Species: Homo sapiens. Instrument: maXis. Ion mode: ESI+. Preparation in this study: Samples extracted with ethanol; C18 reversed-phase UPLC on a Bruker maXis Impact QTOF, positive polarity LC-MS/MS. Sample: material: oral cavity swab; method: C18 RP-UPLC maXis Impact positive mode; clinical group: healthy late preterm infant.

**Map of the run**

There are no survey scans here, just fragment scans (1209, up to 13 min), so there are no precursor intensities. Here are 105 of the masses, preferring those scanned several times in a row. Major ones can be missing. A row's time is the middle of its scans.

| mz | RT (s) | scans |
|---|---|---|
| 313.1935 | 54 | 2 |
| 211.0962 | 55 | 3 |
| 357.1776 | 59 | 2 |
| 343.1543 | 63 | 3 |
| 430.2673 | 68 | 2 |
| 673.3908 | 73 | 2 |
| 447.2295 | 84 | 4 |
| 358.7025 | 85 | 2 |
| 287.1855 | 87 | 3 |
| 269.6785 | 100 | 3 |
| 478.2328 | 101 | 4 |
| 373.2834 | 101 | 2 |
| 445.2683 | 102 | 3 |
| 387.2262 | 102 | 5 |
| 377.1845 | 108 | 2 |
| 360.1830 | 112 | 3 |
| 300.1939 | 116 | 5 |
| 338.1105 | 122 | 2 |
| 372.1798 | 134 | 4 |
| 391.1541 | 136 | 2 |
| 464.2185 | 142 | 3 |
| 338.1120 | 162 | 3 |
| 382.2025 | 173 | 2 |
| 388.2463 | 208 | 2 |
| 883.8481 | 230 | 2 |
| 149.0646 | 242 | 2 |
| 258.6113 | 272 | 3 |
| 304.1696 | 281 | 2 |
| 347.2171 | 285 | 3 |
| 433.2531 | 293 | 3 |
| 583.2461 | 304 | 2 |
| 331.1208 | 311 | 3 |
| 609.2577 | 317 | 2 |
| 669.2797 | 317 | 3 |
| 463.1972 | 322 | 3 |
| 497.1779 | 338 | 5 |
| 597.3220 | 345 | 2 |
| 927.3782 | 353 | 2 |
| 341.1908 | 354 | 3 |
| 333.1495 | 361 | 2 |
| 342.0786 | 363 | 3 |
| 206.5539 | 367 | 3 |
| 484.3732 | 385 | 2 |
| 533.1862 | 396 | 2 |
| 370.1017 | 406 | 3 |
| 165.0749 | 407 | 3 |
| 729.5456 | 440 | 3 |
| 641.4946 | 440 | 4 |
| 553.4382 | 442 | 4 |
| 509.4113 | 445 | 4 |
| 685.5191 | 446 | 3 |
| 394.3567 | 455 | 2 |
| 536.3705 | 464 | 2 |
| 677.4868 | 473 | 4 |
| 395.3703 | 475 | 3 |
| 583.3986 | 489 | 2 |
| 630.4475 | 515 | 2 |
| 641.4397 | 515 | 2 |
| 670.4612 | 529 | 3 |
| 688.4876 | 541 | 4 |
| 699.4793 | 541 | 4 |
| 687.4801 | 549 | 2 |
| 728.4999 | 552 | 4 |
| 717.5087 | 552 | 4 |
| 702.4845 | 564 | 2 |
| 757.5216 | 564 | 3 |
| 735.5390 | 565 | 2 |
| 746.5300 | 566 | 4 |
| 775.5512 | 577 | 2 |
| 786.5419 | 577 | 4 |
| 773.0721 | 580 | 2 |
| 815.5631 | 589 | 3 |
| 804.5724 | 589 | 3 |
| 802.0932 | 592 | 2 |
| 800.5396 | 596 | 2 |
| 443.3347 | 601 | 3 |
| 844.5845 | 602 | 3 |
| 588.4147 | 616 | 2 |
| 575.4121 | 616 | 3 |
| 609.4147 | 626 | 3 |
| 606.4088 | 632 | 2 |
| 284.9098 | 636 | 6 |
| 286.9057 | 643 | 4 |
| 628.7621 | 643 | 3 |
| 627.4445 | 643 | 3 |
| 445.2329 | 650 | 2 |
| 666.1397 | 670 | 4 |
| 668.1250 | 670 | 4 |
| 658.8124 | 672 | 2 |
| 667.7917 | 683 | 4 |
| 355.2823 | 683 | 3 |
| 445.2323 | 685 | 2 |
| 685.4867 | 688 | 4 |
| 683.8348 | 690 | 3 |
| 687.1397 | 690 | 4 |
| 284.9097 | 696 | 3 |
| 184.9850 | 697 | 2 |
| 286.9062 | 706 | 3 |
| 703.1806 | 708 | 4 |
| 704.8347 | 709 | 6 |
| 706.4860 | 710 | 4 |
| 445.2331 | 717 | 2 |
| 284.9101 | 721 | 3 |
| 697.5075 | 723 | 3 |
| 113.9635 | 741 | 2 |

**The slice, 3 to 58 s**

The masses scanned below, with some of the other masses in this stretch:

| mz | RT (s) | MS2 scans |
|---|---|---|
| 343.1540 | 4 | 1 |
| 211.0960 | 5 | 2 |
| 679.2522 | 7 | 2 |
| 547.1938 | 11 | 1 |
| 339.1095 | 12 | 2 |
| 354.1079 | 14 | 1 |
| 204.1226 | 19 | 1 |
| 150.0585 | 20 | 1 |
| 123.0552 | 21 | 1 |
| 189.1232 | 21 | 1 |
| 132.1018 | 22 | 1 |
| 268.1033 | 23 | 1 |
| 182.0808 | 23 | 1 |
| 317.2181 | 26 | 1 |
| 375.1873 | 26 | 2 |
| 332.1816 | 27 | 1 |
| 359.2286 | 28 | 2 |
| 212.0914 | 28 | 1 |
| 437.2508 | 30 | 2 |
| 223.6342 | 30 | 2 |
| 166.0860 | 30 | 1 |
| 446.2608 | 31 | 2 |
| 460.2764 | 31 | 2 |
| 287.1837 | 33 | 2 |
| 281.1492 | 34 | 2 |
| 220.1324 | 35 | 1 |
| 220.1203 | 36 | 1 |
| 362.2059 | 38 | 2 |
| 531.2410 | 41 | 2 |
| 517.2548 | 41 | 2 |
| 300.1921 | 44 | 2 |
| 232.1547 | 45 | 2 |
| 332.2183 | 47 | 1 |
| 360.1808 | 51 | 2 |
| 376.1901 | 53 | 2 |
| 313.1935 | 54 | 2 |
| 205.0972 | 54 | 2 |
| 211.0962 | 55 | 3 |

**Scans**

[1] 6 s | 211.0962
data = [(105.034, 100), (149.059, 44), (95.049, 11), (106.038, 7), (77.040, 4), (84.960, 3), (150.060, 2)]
Likely 2-(2-Hydroxyethoxy)ethyl benzoate, O=C(OCCOCCO)c1ccccc1 (C11H14O4, [M+H]+). Estimated probability 0.75.
Chance of each structure for C11H14O4 [M+H]+:
  2-(2-Hydroxyethoxy)ethyl benzoate, O=C(OCCOCCO)c1ccccc1, p=0.75
  other, p=0.25
Annotated peaks:
  149.059 C9H9O2+ (C2H6O2 lost)
  105.034 C7H5O+ benzoyl
  95.049 C6H7O+ (C5H8O3 lost)
  77.040 C6H5+ phenyl

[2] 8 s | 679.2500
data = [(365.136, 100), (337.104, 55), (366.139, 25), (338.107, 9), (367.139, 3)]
Tentative formulas, best first: C29H43O18+ 0.08.

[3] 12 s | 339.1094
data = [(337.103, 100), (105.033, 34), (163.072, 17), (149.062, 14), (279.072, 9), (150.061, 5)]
[M+Na]+ of C18H18O5; best candidate, uncertain: Diethylene glycol dibenzoate, O=C(OCCOCCOC(=O)c1ccccc1)c1ccccc1. What was isolated is the M+2 isotope of that ion. Estimated probability 0.66.

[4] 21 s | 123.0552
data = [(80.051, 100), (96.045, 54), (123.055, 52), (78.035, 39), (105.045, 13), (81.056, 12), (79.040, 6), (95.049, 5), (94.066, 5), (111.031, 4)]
[M+H]+ of C6H6N2O: Nicotinamide, NC(=O)c1cccnc1. Estimated probability 0.91.
Chance of each structure for C6H6N2O [M+H]+:
  Nicotinamide, NC(=O)c1cccnc1, p=0.91
  other, p=0.09
Annotated peaks:
  123.055 precursor
  105.045 C6H5N2+ (H2O lost)
  96.045 C5H6NO+ (HCN lost)
  80.051 C5H6N+ (HNCO lost)
  78.035 C5H4N+ (CH3NO lost)

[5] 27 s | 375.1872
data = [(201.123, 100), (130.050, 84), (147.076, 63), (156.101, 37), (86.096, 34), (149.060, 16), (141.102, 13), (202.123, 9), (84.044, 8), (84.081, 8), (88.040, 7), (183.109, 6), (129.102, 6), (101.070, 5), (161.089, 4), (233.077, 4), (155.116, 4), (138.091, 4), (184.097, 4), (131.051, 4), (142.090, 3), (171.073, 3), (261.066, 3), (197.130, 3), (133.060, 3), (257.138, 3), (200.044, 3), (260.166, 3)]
[M+H]+ of C15H26N4O7; a weak lead is Asp-Ile-Gln, CCC(C)C(NC(=O)C(N)CC(=O)O)C(=O)NC(CCC(N)=O)C(=O)O or something close to it. Estimated probability 0.51.
Chance of each structure for C15H26N4O7 [M+H]+:
  Asp-Ile-Gln, CCC(C)C(NC(=O)C(N)CC(=O)O)C(=O)NC(CCC(N)=O)C(=O)O, p=0.37
  other, p=0.63
Annotated peaks:
  233.077 C8H13N2O6+ (C7H14N2O lost)
  202.123 C13H16NO+
  201.123 C9H17N2O3+ (C6H10N2O4 lost)
  183.109 C4H15N4O4+ (C11H12O3 lost)
  156.101 C8H14NO2+
  149.060 C9H9O2+
  147.076 C5H11N2O3+
  141.102 C7H13N2O+
  130.050 C5H8NO3+
  129.102 C6H13N2O+
  101.070 C4H9N2O+
  88.040 C3H6NO2+
  86.096 C5H12N+
  84.081 C5H10N+
  84.044 C4H6NO+

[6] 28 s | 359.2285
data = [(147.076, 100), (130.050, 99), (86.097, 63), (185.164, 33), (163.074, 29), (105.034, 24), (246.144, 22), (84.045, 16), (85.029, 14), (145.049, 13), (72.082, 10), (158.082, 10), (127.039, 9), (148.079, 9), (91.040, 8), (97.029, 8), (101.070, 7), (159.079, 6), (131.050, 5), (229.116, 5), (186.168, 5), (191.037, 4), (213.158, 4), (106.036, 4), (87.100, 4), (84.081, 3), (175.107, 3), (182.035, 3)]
C16H31N4O5+; most likely C16H30N4O5 as [M+H]+. No structure assigned. Estimated probability 0.95.
Chance of each structure for C16H30N4O5 [M+H]+:
  Val-Leu-Gln, CC(C)CC(NC(=O)C(N)C(C)C)C(=O)NC(CCC(N)=O)C(=O)O, p=0.08
  Val-Ile-Gln, CCC(C)C(NC(=O)C(N)C(C)C)C(=O)NC(CCC(N)=O)C(=O)O, p=0.05
  Leu-Val-Gln, CC(C)CC(N)C(=O)NC(C(=O)NC(CCC(N)=O)C(=O)O)C(C)C, p=0.03
  other, p=0.84
Annotated peaks:
  246.144 C10H20N3O4+ (C6H11NO lost)
  213.158 C11H21N2O2+ (C5H10N2O3 lost)
  185.164 C10H21N2O+ (C6H10N2O4 lost)
  159.079 C6H11N2O3+
  158.082 C7H12NO3+
  147.076 C5H11N2O3+
  130.050 C5H8NO3+
  127.039 C6H7O3+
  105.034 C7H5O+
  101.070 C4H9N2O+
  97.029 C5H5O2+
  91.040 C3H7O3+
  86.097 C5H12N+
  85.029 C4H5O2+
  84.045 C4H6NO+
  72.082 C4H10N+

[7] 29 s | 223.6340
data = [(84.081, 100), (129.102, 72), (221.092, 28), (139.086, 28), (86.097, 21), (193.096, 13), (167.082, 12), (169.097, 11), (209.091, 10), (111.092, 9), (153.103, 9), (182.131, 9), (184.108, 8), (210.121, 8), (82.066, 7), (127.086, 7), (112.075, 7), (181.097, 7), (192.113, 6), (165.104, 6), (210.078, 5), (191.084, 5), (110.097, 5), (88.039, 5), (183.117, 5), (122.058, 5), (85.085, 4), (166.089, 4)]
Not annotated.

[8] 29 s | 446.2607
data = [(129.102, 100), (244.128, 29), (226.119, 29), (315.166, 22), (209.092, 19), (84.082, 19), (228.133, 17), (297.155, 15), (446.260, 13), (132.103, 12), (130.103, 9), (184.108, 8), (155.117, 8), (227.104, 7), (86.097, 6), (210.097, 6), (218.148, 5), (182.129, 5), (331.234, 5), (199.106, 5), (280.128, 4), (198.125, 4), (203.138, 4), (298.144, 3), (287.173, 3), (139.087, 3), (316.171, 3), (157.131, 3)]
C19H36N5O7+; most likely C19H35N5O7 as [M+H]+. No structure assigned. Estimated probability 1.00.
Chance of each structure for C19H35N5O7 [M+H]+:
  CC(C)CC(NC(=O)C(C)NC(=O)C(CCCCN)NC(=O)C(N)CC(=O)O)C(=O)O (in silico), p=0.12
  CCC(C)C(NC(=O)C(C)NC(=O)C(CCCCN)NC(=O)C(N)CC(=O)O)C(=O)O (in silico), p=0.04
  other, p=0.84
Annotated peaks:
  446.260 precursor
  331.234 C15H31N4O4+ (C4H5NO3 lost)
  315.166 C13H23N4O5+ (C6H13NO2 lost)
  297.155 C13H21N4O4+ (C6H15NO3 lost)
  227.104 C10H15N2O4+
  226.119 C10H16N3O3+
  218.148 C9H20N3O3+
  209.092 C10H13N2O3+
  184.108 C8H14N3O2+
  182.129 C9H16N3O+
  155.117 C8H15N2O+
  132.103 C6H14NO2+
  129.102 C6H13N2O+
  86.097 C5H12N+
  84.082 C5H10N+

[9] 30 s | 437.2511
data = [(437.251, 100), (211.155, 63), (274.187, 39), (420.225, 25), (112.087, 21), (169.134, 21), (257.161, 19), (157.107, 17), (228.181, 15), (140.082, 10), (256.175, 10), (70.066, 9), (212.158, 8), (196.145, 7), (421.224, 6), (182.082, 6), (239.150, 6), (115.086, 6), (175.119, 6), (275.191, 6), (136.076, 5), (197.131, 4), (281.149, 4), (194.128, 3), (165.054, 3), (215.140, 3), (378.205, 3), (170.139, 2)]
C20H33N6O5+; most likely C20H32N6O5 as [M+H]+. No structure assigned. Estimated probability 0.84. Likely class: Polypeptides. This scan alone may not settle the call.
Chance of each structure for C20H32N6O5 [M+H]+:
  Arg-Val-Tyr, CC(C)C(NC(=O)C(N)CCCN=C(N)N)C(=O)NC(Cc1ccc(O)cc1)C(=O)O, p=0.39
  other, p=0.61
Annotated peaks:
  437.251 precursor
  421.224 C19H29N6O5+ (CH4 lost)
  420.225 C20H30N5O5+ (NH3 lost)
  281.149 C14H21N2O4+ (C6H12N4O lost)
  274.187 C11H24N5O3+ (C9H9NO2 lost)
  257.161 C11H21N4O3+ (C9H12N2O2 lost)
  256.175 C11H22N5O2+ (C9H11NO3 lost)
  239.150 C11H19N4O2+ (C9H14N2O3 lost)
  228.181 C10H22N5O+
  215.140 C10H19N2O3+
  211.155 C10H19N4O+
  196.145 C10H18N3O+
  182.082 C9H12NO3+
  175.119 C6H15N4O2+
  169.134 C9H17N2O+
  165.054 C9H9O3+
  157.107 C6H13N4O+
  140.082 C6H10N3O+
  136.076 C8H10NO+
  115.086 C5H11N2O+
  112.087 C5H10N3+
  70.066 C4H8N+

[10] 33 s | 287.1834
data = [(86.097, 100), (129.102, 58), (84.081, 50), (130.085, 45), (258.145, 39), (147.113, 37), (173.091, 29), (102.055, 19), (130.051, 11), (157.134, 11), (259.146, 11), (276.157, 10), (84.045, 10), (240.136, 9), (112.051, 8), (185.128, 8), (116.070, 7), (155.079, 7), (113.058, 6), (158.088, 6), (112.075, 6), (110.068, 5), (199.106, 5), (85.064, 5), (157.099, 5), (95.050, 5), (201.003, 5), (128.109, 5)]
Fragments with one fitting formula: 86.097 C5H12N+, 84.081 C5H10N+. Possible markers: 86.097 (leucine or isoleucine immonium), 84.081 (lysine or pipecolate immonium).

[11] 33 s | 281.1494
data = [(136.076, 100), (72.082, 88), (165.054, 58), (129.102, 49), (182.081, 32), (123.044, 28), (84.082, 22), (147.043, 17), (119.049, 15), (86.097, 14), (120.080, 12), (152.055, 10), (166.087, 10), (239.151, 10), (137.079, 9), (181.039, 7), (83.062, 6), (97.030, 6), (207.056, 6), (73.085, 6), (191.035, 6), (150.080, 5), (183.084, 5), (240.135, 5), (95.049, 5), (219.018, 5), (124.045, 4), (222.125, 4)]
C14H21N2O4+; most likely C14H20N2O4 as [M+H]+. No structure assigned. Estimated probability 0.95.
Annotated peaks:
  182.081 C9H12NO3+ (C5H9NO lost)
  166.087 C9H12NO2+ (C5H9NO2 lost)
  165.054 C9H9O3+ (C5H12N2O lost)
  147.043 C9H7O2+ (C5H14N2O2 lost)
  136.076 C8H10NO+ (C6H11NO3 lost)
  129.102 C6H13N2O+ (C8H8O3 lost)
  123.044 C7H7O2+ (C7H14N2O2 lost)
  120.080 C8H10N+ (C6H11NO4 lost)
  119.049 C8H7O+ (C6H14N2O3 lost)
  97.030 C5H5O2+ (C9H16N2O2 lost)
  95.049 C6H7O+ (C8H14N2O3 lost)
  86.097 C5H12N+ (C9H9NO4 lost)
  84.082 C5H10N+ (C9H11NO4 lost)
  83.062 C4H7N2+ (C10H14O4 lost)
  72.082 C4H10N+

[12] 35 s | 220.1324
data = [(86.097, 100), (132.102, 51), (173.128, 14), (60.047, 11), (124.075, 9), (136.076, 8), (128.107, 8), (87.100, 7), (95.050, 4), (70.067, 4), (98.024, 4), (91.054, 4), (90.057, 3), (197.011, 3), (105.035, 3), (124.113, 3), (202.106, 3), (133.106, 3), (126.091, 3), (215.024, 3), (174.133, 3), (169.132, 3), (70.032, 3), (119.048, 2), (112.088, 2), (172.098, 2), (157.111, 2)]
Tentative formulas, best first: C13H18NO2+ 0.62. If right, neutral C13H17NO2, [M+H]+. Assuming C13H18NO2+: peaks explained: 136.076 C8H10NO+, 132.102 C6H14NO2+, 128.107 C7H14NO+, 124.075 C7H10NO+, 95.050 C6H7O+, 86.097 C5H12N+, 70.067 C4H8N+.

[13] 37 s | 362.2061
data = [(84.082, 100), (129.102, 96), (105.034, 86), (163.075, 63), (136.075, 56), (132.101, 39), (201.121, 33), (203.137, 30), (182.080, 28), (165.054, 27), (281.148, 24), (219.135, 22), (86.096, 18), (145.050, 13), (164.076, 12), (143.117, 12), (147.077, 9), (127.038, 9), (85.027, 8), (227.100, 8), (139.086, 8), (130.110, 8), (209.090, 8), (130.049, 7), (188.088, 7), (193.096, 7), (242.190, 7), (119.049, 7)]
Fragments with one fitting formula: 86.096 C5H12N+, 84.082 C5H10N+. Possible markers: 86.096 (leucine or isoleucine immonium), 84.082 (lysine or pipecolate immonium).

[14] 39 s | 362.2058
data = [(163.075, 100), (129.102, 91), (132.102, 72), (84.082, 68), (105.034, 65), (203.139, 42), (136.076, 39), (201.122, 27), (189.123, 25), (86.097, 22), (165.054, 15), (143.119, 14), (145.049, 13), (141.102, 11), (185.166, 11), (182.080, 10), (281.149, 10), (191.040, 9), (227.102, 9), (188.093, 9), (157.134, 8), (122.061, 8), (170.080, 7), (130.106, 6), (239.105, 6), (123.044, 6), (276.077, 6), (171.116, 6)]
Fragments with one fitting formula: 86.097 C5H12N+, 84.082 C5H10N+. Possible markers: 86.097 (leucine or isoleucine immonium), 84.082 (lysine or pipecolate immonium).

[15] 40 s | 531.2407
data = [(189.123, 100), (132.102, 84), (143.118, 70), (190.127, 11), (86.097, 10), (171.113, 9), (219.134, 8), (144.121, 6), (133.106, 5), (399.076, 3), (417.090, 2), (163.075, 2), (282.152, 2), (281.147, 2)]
Best ion formula, uncertain: C20H39N2O14+. Another ion of the same compound would help confirm this. Estimated probability 0.51.
Annotated peaks:
  219.134 C9H19N2O4+
  189.123 C8H17N2O3+
  171.113 C8H15N2O2+
  143.118 C7H15N2O+
  132.102 C6H14NO2+
  86.097 C5H12N+

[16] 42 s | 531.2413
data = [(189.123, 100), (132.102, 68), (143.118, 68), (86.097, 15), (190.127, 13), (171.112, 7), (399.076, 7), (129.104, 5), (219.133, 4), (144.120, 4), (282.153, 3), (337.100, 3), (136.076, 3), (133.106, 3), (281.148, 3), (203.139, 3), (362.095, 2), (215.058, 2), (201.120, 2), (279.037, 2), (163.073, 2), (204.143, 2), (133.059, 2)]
Fragments with one fitting formula: 129.104 C6H13N2O+, 86.097 C5H12N+.

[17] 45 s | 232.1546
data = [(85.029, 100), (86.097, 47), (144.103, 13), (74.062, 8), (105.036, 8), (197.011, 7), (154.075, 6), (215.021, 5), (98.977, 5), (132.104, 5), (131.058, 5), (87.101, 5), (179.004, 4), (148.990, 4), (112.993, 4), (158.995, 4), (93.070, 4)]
Composition C11H22NO4+; not identified further. Estimated probability 1.00.
Annotated peaks:
  144.103 C7H14NO2+ (C4H8O2 lost)
  86.097 C5H12N+ (C6H10O4 lost)
  85.029 C4H5O2+ (C7H17NO2 lost)
  74.062 C3H8NO+ (C8H14O3 lost)

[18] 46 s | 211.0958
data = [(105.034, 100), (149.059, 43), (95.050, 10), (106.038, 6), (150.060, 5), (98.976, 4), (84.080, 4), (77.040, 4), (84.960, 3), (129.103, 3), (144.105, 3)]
Likely 2-(2-Hydroxyethoxy)ethyl benzoate, O=C(OCCOCCO)c1ccccc1 (C11H14O4, [M+H]+). Estimated probability 0.74. Likely class: Benzene and substituted derivatives.
Chance of each structure for C11H14O4 [M+H]+:
  2-(2-Hydroxyethoxy)ethyl benzoate, O=C(OCCOCCO)c1ccccc1, p=0.74
  other, p=0.26
Annotated peaks:
  149.059 C9H9O2+ (C2H6O2 lost)
  105.034 C7H5O+ benzoyl
  95.050 C6H7O+ (C5H8O3 lost)

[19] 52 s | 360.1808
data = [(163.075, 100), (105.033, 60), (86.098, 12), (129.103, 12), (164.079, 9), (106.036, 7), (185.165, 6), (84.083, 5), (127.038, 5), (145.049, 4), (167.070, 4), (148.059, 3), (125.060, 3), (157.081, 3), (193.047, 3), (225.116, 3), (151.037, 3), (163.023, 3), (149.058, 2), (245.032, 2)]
[M+NH4]+ of C20H22O5; best candidate, uncertain: Di(propylene glycol) dibenzoate, CC(COCC(C)OC(=O)c1ccccc1)OC(=O)c1ccccc1. Estimated probability 0.61.
Chance of each structure for C20H22O5 [M+NH4]+:
  Di(propylene glycol) dibenzoate, CC(COCC(C)OC(=O)c1ccccc1)OC(=O)c1ccccc1, p=0.61
  2-(2-benzoyloxypropoxy)propyl benzoate, CC(COC(=O)c1ccccc1)OCC(C)OC(=O)c1ccccc1, p=0.14
  2-(1-benzoyloxypropan-2-yloxy)propyl benzoate, CC(COC(=O)c1ccccc1)OC(C)COC(=O)c1ccccc1, p=0.06
  3-(3-benzoyloxypropoxy)propyl benzoate, O=C(OCCCOCCCOC(=O)c1ccccc1)c1ccccc1, p=0.04
  other, p=0.15
Annotated peaks:
  163.075 C10H11O2+ (C10H15NO3 lost)
  145.049 C6H9O4+
  127.038 C6H7O3+
  105.033 C7H5O+

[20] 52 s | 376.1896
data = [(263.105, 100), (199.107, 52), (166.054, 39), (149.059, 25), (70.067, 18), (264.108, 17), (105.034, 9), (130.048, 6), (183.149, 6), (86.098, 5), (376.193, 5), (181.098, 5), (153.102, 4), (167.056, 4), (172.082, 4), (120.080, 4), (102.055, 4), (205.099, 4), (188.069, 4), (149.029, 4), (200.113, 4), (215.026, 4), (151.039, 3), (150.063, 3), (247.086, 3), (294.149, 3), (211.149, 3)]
C16H30N3O5S+; most likely C16H29N3O5S as [M+H]+. No structure assigned. Estimated probability 0.97.
Chance of each structure for C16H29N3O5S [M+H]+:
  CCC(C)C(N)C(=O)N1CCCC1C(=O)NC(CCS(C)=O)C(=O)O (in silico), p=0.14
  CC(C)CC(N)C(=O)N1CCCC1C(=O)NC(CCS(C)=O)C(=O)O (in silico), p=0.06
  other, p=0.80
Annotated peaks:
  376.193 precursor
  263.105 C10H19N2O4S+ (C6H11NO lost)
  199.107 C9H15N2O3+ (C7H15NO2S lost)
  183.149 C10H19N2O+ (C6H11NO4S lost)
  181.098 C9H13N2O2+ (C7H17NO3S lost)
  166.054 C5H12NO3S+
  153.102 C8H13N2O+
  149.059 C9H9O2+
  130.048 C5H8NO3+
  120.080 C8H10N+
  105.034 C7H5O+
  102.055 C4H8NO2+
  86.098 C5H12N+

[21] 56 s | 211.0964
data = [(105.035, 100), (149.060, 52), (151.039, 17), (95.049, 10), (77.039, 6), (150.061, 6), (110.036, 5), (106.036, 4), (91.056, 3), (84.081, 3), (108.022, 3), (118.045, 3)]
Likely 2-(2-Hydroxyethoxy)ethyl benzoate, O=C(OCCOCCO)c1ccccc1 (C11H14O4, [M+H]+). Estimated probability 0.74.
Chance of each structure for C11H14O4 [M+H]+:
  2-(2-Hydroxyethoxy)ethyl benzoate, O=C(OCCOCCO)c1ccccc1, p=0.74
  other, p=0.26
Annotated peaks:
  151.039 C8H7O3+ (C3H8O lost)
  149.060 C9H9O2+ (C2H6O2 lost)
  105.035 C7H5O+ benzoyl
  95.049 C6H7O+ (C5H8O3 lost)
  77.039 C6H5+ phenyl

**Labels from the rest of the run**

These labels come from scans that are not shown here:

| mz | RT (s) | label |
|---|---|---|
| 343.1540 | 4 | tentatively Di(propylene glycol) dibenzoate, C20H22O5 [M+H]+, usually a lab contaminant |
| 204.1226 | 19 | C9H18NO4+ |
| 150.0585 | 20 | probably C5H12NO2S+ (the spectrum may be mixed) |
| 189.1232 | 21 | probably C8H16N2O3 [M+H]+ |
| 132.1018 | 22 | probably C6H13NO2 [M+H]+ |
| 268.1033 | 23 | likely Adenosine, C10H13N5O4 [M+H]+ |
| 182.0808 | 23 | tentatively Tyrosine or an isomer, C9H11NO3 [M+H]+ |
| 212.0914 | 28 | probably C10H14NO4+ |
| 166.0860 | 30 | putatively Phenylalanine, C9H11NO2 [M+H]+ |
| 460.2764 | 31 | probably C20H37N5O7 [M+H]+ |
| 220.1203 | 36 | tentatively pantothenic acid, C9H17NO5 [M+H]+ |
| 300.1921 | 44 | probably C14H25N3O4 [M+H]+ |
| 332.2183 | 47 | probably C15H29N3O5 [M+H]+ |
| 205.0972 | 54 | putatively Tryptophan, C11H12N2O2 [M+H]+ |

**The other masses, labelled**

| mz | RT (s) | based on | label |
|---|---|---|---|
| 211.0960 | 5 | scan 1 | likely 2-(2-Hydroxyethoxy)ethyl benzoate, C11H14O4 [M+H]+, usually a lab contaminant |
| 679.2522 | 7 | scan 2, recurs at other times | unknown (perhaps background, or a peak's tail) |
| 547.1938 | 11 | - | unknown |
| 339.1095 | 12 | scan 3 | perhaps an isotope peak of C18H18NaO5+ |
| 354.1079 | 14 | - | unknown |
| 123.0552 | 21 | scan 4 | Nicotinamide, C6H6N2O [M+H]+ |
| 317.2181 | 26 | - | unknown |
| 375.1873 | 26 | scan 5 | tentatively Asp-Ile-Gln or an isomer, C15H26N4O7 [M+H]+ |
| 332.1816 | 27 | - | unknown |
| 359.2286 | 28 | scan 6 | probably C16H30N4O5 [M+H]+ |
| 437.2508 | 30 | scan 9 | probably C20H32N6O5 [M+H]+ |
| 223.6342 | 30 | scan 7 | unknown |
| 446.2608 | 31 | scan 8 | probably C19H35N5O7 [M+H]+ |
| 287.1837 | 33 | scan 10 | unknown |
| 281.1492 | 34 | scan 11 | probably C14H20N2O4 [M+H]+ |
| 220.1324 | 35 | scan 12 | unknown |
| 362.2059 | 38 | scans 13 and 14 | unknown |
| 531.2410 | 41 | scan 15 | tentatively C20H39N2O14+ |
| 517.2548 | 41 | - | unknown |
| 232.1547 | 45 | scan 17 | C11H22NO4+ |
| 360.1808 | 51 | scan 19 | tentatively Di(propylene glycol) dibenzoate, C20H22O5 [M+NH4]+, usually a lab contaminant |
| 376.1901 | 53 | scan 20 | probably C16H29N3O5S [M+H]+ |
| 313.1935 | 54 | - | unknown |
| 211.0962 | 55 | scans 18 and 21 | likely 2-(2-Hydroxyethoxy)ethyl benzoate, C11H14O4 [M+H]+, usually a lab contaminant |